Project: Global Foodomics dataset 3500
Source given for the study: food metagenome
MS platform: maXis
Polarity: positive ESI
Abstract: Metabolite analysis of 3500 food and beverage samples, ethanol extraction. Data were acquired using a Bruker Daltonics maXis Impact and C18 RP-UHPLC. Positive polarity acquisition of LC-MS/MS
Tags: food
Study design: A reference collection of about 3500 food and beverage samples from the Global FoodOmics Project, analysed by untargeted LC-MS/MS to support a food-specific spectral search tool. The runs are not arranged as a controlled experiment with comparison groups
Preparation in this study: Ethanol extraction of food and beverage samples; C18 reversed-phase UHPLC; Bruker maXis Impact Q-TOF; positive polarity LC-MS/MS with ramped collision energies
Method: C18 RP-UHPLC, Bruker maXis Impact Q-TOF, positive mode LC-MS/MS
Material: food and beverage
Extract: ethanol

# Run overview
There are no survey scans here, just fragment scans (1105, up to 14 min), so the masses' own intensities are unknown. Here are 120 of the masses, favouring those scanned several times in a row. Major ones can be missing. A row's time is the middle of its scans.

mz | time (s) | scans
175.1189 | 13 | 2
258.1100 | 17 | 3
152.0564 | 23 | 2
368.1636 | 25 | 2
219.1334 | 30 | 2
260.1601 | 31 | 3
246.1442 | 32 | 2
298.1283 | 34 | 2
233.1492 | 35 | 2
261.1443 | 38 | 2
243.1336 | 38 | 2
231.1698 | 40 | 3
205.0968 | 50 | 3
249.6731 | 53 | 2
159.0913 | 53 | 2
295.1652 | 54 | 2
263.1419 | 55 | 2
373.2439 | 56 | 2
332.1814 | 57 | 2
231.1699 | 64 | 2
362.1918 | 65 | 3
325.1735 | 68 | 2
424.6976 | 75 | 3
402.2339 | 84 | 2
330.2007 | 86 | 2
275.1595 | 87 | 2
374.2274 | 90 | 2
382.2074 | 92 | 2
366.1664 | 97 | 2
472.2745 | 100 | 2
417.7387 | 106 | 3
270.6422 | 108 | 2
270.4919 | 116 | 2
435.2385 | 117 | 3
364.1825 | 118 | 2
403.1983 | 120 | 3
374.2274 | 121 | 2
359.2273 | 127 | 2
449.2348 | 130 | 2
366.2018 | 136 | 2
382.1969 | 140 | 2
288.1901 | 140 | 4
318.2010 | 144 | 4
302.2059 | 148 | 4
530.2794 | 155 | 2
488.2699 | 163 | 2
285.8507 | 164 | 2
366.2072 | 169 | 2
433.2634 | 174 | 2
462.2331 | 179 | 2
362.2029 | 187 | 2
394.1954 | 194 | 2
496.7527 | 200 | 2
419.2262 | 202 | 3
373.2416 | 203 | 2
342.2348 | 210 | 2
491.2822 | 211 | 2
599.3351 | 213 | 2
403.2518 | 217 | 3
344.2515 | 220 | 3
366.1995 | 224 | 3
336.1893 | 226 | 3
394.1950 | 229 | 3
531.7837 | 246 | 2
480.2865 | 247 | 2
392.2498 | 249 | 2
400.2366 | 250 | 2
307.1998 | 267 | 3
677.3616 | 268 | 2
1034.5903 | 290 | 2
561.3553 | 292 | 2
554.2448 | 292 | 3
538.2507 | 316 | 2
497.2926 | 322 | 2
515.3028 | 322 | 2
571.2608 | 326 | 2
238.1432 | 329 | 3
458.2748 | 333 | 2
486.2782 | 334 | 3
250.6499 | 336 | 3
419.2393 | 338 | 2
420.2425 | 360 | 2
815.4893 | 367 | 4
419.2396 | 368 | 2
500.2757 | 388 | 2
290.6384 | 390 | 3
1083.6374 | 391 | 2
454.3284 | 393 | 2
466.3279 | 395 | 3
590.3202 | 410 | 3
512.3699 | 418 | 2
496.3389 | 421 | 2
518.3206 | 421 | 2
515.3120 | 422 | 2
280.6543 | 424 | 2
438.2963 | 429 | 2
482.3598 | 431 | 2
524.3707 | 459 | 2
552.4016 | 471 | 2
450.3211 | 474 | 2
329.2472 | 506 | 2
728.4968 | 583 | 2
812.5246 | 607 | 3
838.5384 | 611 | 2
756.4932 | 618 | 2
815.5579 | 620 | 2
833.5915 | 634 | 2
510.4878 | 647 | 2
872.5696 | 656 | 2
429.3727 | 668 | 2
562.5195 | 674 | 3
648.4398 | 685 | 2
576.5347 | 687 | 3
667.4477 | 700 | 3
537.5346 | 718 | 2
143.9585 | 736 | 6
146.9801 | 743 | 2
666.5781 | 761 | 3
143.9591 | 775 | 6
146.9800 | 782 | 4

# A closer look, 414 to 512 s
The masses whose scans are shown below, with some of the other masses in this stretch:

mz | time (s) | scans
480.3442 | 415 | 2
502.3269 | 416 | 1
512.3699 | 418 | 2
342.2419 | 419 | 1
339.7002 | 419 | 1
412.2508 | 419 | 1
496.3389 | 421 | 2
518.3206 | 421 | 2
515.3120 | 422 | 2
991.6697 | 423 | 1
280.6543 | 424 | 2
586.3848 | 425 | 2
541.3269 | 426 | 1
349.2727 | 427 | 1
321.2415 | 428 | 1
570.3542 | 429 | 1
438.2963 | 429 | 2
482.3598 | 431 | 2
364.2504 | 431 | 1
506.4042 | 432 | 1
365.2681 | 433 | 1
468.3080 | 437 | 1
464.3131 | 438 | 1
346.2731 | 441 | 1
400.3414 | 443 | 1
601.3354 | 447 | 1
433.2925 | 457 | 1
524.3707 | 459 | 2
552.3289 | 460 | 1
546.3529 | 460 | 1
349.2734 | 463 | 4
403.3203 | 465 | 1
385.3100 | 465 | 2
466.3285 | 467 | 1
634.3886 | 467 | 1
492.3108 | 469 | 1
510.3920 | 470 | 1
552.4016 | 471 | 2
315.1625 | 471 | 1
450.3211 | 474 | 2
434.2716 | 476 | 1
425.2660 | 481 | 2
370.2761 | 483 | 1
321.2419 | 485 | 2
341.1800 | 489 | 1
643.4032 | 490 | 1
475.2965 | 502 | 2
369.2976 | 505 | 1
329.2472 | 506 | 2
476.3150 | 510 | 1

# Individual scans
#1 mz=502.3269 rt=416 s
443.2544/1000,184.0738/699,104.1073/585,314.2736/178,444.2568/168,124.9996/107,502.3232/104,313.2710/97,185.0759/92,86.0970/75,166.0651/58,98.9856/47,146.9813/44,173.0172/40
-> Ion formula probably C26H49NO6P+. This ion alone may not settle the call. Confidence 0.51.
Peak assignments:
  502.3232 = C26H49NO6P+ (precursor)
  443.2544 = C23H40O6P+
  184.0738 = C5H15NO4P+
  166.0651 = C12H8N+
  124.9996 = C2H6O4P+
  104.1073 = C5H14NO+
  86.0970 = C5H12N+

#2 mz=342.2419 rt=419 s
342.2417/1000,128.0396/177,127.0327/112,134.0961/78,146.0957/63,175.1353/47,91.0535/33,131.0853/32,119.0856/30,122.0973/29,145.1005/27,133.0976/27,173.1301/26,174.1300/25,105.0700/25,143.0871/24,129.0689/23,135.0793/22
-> Ion formula probably C22H32NO2+.

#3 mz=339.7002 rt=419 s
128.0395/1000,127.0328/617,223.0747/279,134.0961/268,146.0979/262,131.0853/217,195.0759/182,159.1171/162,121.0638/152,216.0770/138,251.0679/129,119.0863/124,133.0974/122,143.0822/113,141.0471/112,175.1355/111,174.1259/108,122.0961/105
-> Small ions: 134.0961 C9H12N+, 131.0853 C10H11+, 122.0961 C8H12N+. Formula: undetermined. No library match.

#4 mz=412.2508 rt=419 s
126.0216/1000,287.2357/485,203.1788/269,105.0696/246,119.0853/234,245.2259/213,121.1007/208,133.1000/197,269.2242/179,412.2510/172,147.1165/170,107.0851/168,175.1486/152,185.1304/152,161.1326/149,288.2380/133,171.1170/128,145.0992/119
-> [M+H]+ of FA 20:4 amide of taurine, C22H37NO4S; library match, given at the level the spectrum supports. Class: N-acyl amide.
Peak assignments:
  412.2510 = C22H38NO4S+ (precursor)
  287.2357 = C20H31O+
  269.2242 = C20H29+
  245.2259 = C18H29+
  203.1788 = C15H23+
  175.1486 = C13H19+
  171.1170 = C13H15+
  161.1326 = C12H17+
  147.1165 = C11H15+
  133.1000 = C10H13+
  126.0216 = C2H8NO3S+
  121.1007 = C9H13+
  119.0853 = C9H11+
  107.0851 = C8H11+
  105.0696 = C8H9+

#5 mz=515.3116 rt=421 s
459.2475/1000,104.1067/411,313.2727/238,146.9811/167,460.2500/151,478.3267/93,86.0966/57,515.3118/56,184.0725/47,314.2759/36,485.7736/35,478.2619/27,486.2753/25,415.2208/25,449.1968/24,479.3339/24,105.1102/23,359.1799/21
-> Precursor loses C4H8 to 459.2475. Small ions: 104.1067 C5H14NO+, 86.0966 C5H12N+. Possible markers: 104.1067 (choline). Formula: undetermined. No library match.

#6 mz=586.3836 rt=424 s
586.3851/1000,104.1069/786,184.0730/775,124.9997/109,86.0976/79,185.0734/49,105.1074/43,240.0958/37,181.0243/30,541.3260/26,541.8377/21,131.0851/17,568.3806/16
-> LPC 23:4, C31H56NO7P, [M+H]+; lysophosphatidylcholine by its class-specific fragments.
Peak assignments:
  586.3851 = C31H57NO7P+ (precursor)
  184.0730 = C5H15NO4P+
  124.9997 = C2H6O4P+
  104.1069 = C5H14NO+

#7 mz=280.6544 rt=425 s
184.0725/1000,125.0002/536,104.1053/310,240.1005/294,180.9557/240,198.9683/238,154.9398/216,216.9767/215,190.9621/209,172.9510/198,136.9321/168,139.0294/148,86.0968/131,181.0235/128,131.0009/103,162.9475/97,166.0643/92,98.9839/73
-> Reads as inorganic or metal-containing ion. A better scan would help confirm this. Confidence 0.78.

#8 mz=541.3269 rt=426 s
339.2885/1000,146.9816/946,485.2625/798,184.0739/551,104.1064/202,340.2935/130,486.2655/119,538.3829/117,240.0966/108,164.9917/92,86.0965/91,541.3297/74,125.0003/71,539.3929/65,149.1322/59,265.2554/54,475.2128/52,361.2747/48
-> Precursor loses C4H8 to 485.2625. Small ions: 149.1322 C11H17+, 104.1064 C5H14NO+, 86.0965 C5H12N+. Possible markers: 104.1064 (choline). Formula: undetermined. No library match.

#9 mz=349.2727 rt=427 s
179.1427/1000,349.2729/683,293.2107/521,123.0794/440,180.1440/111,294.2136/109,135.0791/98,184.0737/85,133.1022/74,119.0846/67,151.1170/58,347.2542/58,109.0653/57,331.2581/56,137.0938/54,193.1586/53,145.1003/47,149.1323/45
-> C22H37O3+; most likely C22H36O3 as [M+H]+. No structure assigned. Confidence 0.78.
Peak assignments:
  349.2729 = C22H37O3+ (precursor)
  293.2107 = C18H29O3+
  193.1586 = C13H21O+
  179.1427 = C12H19O+
  149.1323 = C11H17+
  145.1003 = C11H13+
  135.0791 = C9H11O+
  123.0794 = C8H11O+
  119.0846 = C9H11+
  109.0653 = C7H9O+
Possible structures for C22H36O3 [M+H]+ (probability):
  CCCC=Cc1oc(CCCCCCCCCCC(=O)O)c(C)c1C: 0.23
  not listed: 0.77

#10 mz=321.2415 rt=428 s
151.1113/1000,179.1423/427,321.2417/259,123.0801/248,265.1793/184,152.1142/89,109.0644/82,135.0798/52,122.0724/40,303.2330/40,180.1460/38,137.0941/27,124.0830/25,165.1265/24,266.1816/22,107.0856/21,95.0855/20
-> Ion formula C20H33O3+; adduct and structure open. Confidence 1.00.
Peak assignments:
  321.2417 = C20H33O3+ (precursor)
  265.1793 = C16H25O3+
  179.1423 = C12H19O+
  151.1113 = C10H15O+
  135.0798 = C9H11O+
  123.0801 = C8H11O+
  109.0644 = C7H9O+

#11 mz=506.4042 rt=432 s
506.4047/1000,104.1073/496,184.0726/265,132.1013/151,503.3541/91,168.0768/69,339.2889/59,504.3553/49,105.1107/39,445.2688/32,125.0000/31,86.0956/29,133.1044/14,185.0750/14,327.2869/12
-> Small ions: 104.1073 C5H14NO+, 86.0956 C5H12N+. Possible markers: 104.1073 (choline). Formula: undetermined. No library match.

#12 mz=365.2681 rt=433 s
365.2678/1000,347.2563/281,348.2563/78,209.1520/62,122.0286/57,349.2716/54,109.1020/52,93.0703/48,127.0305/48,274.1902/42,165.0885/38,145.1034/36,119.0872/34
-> Ion formula probably C22H37O4+.

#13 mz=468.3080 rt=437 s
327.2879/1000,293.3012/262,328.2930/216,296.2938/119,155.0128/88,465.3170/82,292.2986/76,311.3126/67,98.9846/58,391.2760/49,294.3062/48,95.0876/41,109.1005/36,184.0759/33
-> Fragments are those of a lysophosphatidylethanolamine. Mass fits LPE 17:0, C22H46NO7P, as [M+H]+.
Peak assignments:
  327.2879 = C20H39O3+
  296.2938 = C19H38NO+
  292.2986 = C20H38N+
  98.9846 = H4O4P+

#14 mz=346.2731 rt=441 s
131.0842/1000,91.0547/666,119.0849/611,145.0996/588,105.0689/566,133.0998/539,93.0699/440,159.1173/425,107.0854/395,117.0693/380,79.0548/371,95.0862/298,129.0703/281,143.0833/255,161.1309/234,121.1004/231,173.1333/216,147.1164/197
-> Ion formula C22H36NO2+; adduct and structure open. Confidence 1.00.
Peak assignments:
  159.1173 = C12H15+
  147.1164 = C11H15+
  131.0842 = C10H11+
  129.0703 = C10H9+
  121.1004 = C9H13+
  119.0849 = C9H11+
  117.0693 = C9H9+
  107.0854 = C8H11+
  105.0689 = C8H9+
  95.0862 = C7H11+
  93.0699 = C7H9+
  91.0547 = C7H7+
  79.0548 = C6H7+

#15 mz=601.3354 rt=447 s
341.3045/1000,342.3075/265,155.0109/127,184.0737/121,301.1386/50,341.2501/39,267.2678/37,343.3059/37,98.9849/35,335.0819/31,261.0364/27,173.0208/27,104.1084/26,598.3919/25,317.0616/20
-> Tentatively the lipid LPI 18:0 (C27H53O12P, [M+H]+). A better scan would help confirm this. Confidence 0.56.
Peak assignments:
  341.3045 = C21H41O3+
  155.0109 = C3H8O5P+

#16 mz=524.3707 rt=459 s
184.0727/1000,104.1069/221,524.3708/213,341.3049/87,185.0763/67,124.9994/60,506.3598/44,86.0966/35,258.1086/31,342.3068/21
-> LPC 18:0, C26H54NO7P, [M+H]+; lysophosphatidylcholine by its class-specific fragments. The spectrum gives chain length, not branching or attachment site.
Peak assignments:
  524.3708 = C26H55NO7P+ (precursor)
  506.3598 = C26H53NO6P+
  341.3049 = C21H41O3+
  184.0727 = C5H15NO4P+
  124.9994 = C2H6O4P+
  104.1069 = C5H14NO+

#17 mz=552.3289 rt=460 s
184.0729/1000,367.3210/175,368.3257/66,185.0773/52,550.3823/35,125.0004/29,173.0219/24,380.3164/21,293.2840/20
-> Tentatively the lipid LPS 20:1 (C26H50NO9P, [M+H]+). Confidence 0.64.
Peak assignments:
  367.3210 = C23H43O3+
  184.0729 = C5H15NO4P+

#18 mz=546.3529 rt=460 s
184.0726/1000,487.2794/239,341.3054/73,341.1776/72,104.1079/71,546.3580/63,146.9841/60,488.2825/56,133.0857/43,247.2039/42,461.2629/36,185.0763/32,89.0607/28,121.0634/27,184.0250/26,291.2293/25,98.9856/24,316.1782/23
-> Elutes with scan 16, and together they fit one molecule, C26H54NO7P, as [M+H]+ there and [M+Na]+ here. The ion is then C26H54NNaO7P+.
Peak assignments:
  546.3580 = C26H54NNaO7P+ (precursor)
  487.2794 = C23H45NaO7P+
  341.3054 = C21H41O3+
  247.2039 = C17H27O+
  146.9841 = C4H4O4P+

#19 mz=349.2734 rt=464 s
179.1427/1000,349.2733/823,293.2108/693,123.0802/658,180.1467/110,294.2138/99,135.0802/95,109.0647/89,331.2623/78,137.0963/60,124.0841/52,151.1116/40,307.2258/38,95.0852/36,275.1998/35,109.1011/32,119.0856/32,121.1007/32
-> Ion formula C22H37O3+; adduct and structure open. Confidence 0.99.
Peak assignments:
  349.2733 = C22H37O3+ (precursor)
  331.2623 = C22H35O2+
  293.2108 = C18H29O3+
  179.1427 = C12H19O+
  137.0963 = C9H13O+
  135.0802 = C9H11O+
  123.0802 = C8H11O+
  109.0647 = C7H9O+

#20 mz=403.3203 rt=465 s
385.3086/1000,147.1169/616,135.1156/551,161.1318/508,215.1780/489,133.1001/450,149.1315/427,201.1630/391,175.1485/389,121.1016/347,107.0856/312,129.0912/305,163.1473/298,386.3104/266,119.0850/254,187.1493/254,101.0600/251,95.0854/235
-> Ion formula C26H43O3+; adduct and structure open. Confidence 1.00. Class: Steroids and steroid derivatives.
Peak assignments:
  385.3086 = C26H41O2+
  215.1780 = C16H23+
  201.1630 = C15H21+
  175.1485 = C13H19+
  163.1473 = C12H19+
  161.1318 = C12H17+
  149.1315 = C11H17+
  147.1169 = C11H15+
  135.1156 = C10H15+
  133.1001 = C10H13+
  121.1016 = C9H13+
  119.0850 = C9H11+
  107.0856 = C8H11+
  101.0600 = C5H9O2+
  95.0854 = C7H11+

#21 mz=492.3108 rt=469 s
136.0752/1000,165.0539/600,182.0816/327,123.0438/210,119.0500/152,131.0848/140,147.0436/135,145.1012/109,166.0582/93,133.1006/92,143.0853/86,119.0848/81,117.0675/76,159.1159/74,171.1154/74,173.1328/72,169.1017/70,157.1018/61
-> C31H41NO4, seen as [M+H]+: FA 22:6 amide of tyrosine. Class: N-acyl amide.
Peak assignments:
  182.0816 = C9H12NO3+
  173.1328 = C13H17+
  171.1154 = C13H15+
  165.0539 = C9H9O3+
  159.1159 = C12H15+
  147.0436 = C9H7O2+
  145.1012 = C11H13+
  143.0853 = C11H11+
  136.0752 = C8H10NO+
  133.1006 = C10H13+
  131.0848 = C10H11+
  123.0438 = C7H7O2+
  119.0848 = C9H11+

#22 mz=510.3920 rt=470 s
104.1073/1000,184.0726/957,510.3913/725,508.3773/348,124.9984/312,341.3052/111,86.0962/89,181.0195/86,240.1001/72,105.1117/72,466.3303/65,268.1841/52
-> Likely the lipid LPC O-18:0 (C26H56NO6P, [M+H]+). Confidence 0.75.
Peak assignments:
  510.3913 = C26H57NO6P+ (precursor)
  466.3303 = C23H49NO6P+
  341.3052 = C21H41O3+
  184.0726 = C5H15NO4P+
  104.1073 = C5H14NO+
  86.0962 = C5H12N+

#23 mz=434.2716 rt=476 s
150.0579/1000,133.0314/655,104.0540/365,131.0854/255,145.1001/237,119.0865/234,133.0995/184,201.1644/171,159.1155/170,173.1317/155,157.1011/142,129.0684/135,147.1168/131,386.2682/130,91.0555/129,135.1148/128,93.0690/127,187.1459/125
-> FA 20:5 amide of methionine, C25H39NO3S, [M+H]+ (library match). Compound class: N-acyl amide.
Peak assignments:
  386.2682 = C24H36NO3+
  173.1317 = C13H17+
  159.1155 = C12H15+
  157.1011 = C12H13+
  150.0579 = C5H12NO2S+
  147.1168 = C11H15+
  145.1001 = C11H13+
  133.0314 = C5H9O2S+
  131.0854 = C10H11+
  93.0690 = C7H9+

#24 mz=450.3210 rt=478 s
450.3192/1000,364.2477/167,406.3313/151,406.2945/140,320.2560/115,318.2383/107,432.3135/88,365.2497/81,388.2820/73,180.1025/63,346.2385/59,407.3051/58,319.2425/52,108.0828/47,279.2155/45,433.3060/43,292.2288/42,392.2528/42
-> Ion formula probably C26H44NO5+. Confidence 0.83.
Peak assignments:
  450.3192 = C26H44NO5+ (precursor)
  406.3313 = C25H44NO3+
  406.2945 = C24H40NO4+
  392.2528 = C23H36O5+•
  388.2820 = C24H38NO3+
  364.2477 = C21H34NO4+
  346.2385 = C21H32NO3+
  320.2560 = C20H34NO2+
  279.2155 = C14H31O5+

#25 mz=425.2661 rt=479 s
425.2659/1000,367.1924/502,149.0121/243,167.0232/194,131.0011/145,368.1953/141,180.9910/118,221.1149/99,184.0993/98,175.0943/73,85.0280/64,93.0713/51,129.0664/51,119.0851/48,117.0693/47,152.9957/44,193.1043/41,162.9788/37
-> Ion formula probably C20H42O7P+. A better scan would help confirm this.

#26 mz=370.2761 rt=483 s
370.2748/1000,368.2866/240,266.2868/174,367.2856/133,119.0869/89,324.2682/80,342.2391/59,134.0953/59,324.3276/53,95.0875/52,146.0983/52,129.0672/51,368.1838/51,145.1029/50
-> Ion formula probably C21H40NO2S+. A better scan would help confirm this.

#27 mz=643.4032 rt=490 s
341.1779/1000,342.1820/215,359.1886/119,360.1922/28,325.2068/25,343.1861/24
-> Candidate ion formulas, none certain: C33H56N4NaO7+ 0.09. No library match.

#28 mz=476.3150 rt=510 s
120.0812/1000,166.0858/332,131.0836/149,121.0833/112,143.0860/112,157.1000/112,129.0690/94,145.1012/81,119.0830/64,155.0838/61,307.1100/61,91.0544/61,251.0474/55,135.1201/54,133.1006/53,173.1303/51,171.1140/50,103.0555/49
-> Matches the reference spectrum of FA 22:6 amide of phenylalanine: C31H41NO3, ion [M+H]+. Belongs to N-acyl amide.
Peak assignments:
  166.0858 = C9H12NO2+
  157.1000 = C12H13+
  145.1012 = C11H13+
  143.0860 = C11H11+
  133.1006 = C10H13+
  129.0690 = C10H9+
  91.0544 = C7H7+

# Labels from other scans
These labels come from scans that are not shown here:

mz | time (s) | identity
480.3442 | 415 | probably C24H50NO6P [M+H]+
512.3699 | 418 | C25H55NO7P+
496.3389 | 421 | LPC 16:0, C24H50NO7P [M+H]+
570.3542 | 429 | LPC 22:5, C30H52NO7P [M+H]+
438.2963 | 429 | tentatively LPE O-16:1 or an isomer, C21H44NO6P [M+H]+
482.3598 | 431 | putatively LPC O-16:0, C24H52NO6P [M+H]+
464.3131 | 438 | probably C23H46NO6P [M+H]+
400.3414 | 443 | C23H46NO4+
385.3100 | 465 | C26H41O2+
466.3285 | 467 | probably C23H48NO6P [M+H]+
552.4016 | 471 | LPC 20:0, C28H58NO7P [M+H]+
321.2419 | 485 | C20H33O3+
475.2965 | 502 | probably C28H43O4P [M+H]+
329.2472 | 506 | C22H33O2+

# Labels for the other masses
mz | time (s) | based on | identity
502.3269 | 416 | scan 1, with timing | tentatively C26H49NO6P+, though it may just be [M+Na]+ of the molecule that gives 480.3442 (C24H50NO6P)
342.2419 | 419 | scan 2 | tentatively C22H32NO2+
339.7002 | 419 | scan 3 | not assigned
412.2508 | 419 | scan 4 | putatively FA 20:4 amide of taurine, C22H37NO4S [M+H]+
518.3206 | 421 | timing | probably [M+Na]+ of the molecule that gives 496.3389 (LPC 16:0)
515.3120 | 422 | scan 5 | not assigned
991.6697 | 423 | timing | probably [2M+H]+ of the molecule that gives 496.3389 (LPC 16:0)
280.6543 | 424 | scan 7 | probably an inorganic or metal-containing ion
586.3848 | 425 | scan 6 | LPC 23:4, C31H56NO7P [M+H]+
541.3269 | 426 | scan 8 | not assigned
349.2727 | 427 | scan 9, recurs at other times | probably C22H36O3 [M+H]+ (perhaps background, or a peak's tail)
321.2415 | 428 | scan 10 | C20H33O3+
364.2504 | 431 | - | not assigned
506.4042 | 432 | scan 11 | not assigned
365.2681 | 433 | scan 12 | tentatively C22H37O4+
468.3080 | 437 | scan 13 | LPE 17:0, C22H46NO7P [M+H]+
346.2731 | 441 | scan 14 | C22H36NO2+
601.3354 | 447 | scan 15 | tentatively LPI 18:0, C27H53O12P [M+H]+
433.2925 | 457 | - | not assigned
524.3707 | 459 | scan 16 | LPC 18:0, C26H54NO7P [M+H]+
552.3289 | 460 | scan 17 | tentatively LPS 20:1, C26H50NO9P [M+H]+
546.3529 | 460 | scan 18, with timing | probably [M+Na]+ of the molecule that gives 524.3707 (LPC 18:0)
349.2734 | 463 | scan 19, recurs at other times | C22H37O3+ (perhaps background, or a peak's tail)
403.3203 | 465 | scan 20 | C26H43O3+
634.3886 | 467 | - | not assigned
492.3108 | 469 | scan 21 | putatively FA 22:6 amide of tyrosine, C31H41NO4 [M+H]+
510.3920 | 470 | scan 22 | likely LPC O-18:0, C26H56NO6P [M+H]+
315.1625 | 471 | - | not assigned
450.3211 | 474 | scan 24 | tentatively C26H44NO5+
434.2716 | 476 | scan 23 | putatively FA 20:5 amide of methionine, C25H39NO3S [M+H]+
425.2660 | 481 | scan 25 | tentatively C20H42O7P+
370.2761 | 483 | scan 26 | tentatively C21H40NO2S+
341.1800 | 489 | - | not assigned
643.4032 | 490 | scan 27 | not assigned
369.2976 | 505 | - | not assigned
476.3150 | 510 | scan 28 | putatively FA 22:6 amide of phenylalanine, C31H41NO3 [M+H]+

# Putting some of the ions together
- At 421 s, 3 masses probably come from one molecule, LPC 16:0 (C24H50NO7P): 496.3389 [M+H]+, 518.3206 [M+Na]+ and 991.6697 [2M+H]+.
- At 459 s, 2 masses probably come from one molecule, LPC 18:0 (C26H54NO7P): 524.3707 [M+H]+ and 546.3529 [M+Na]+.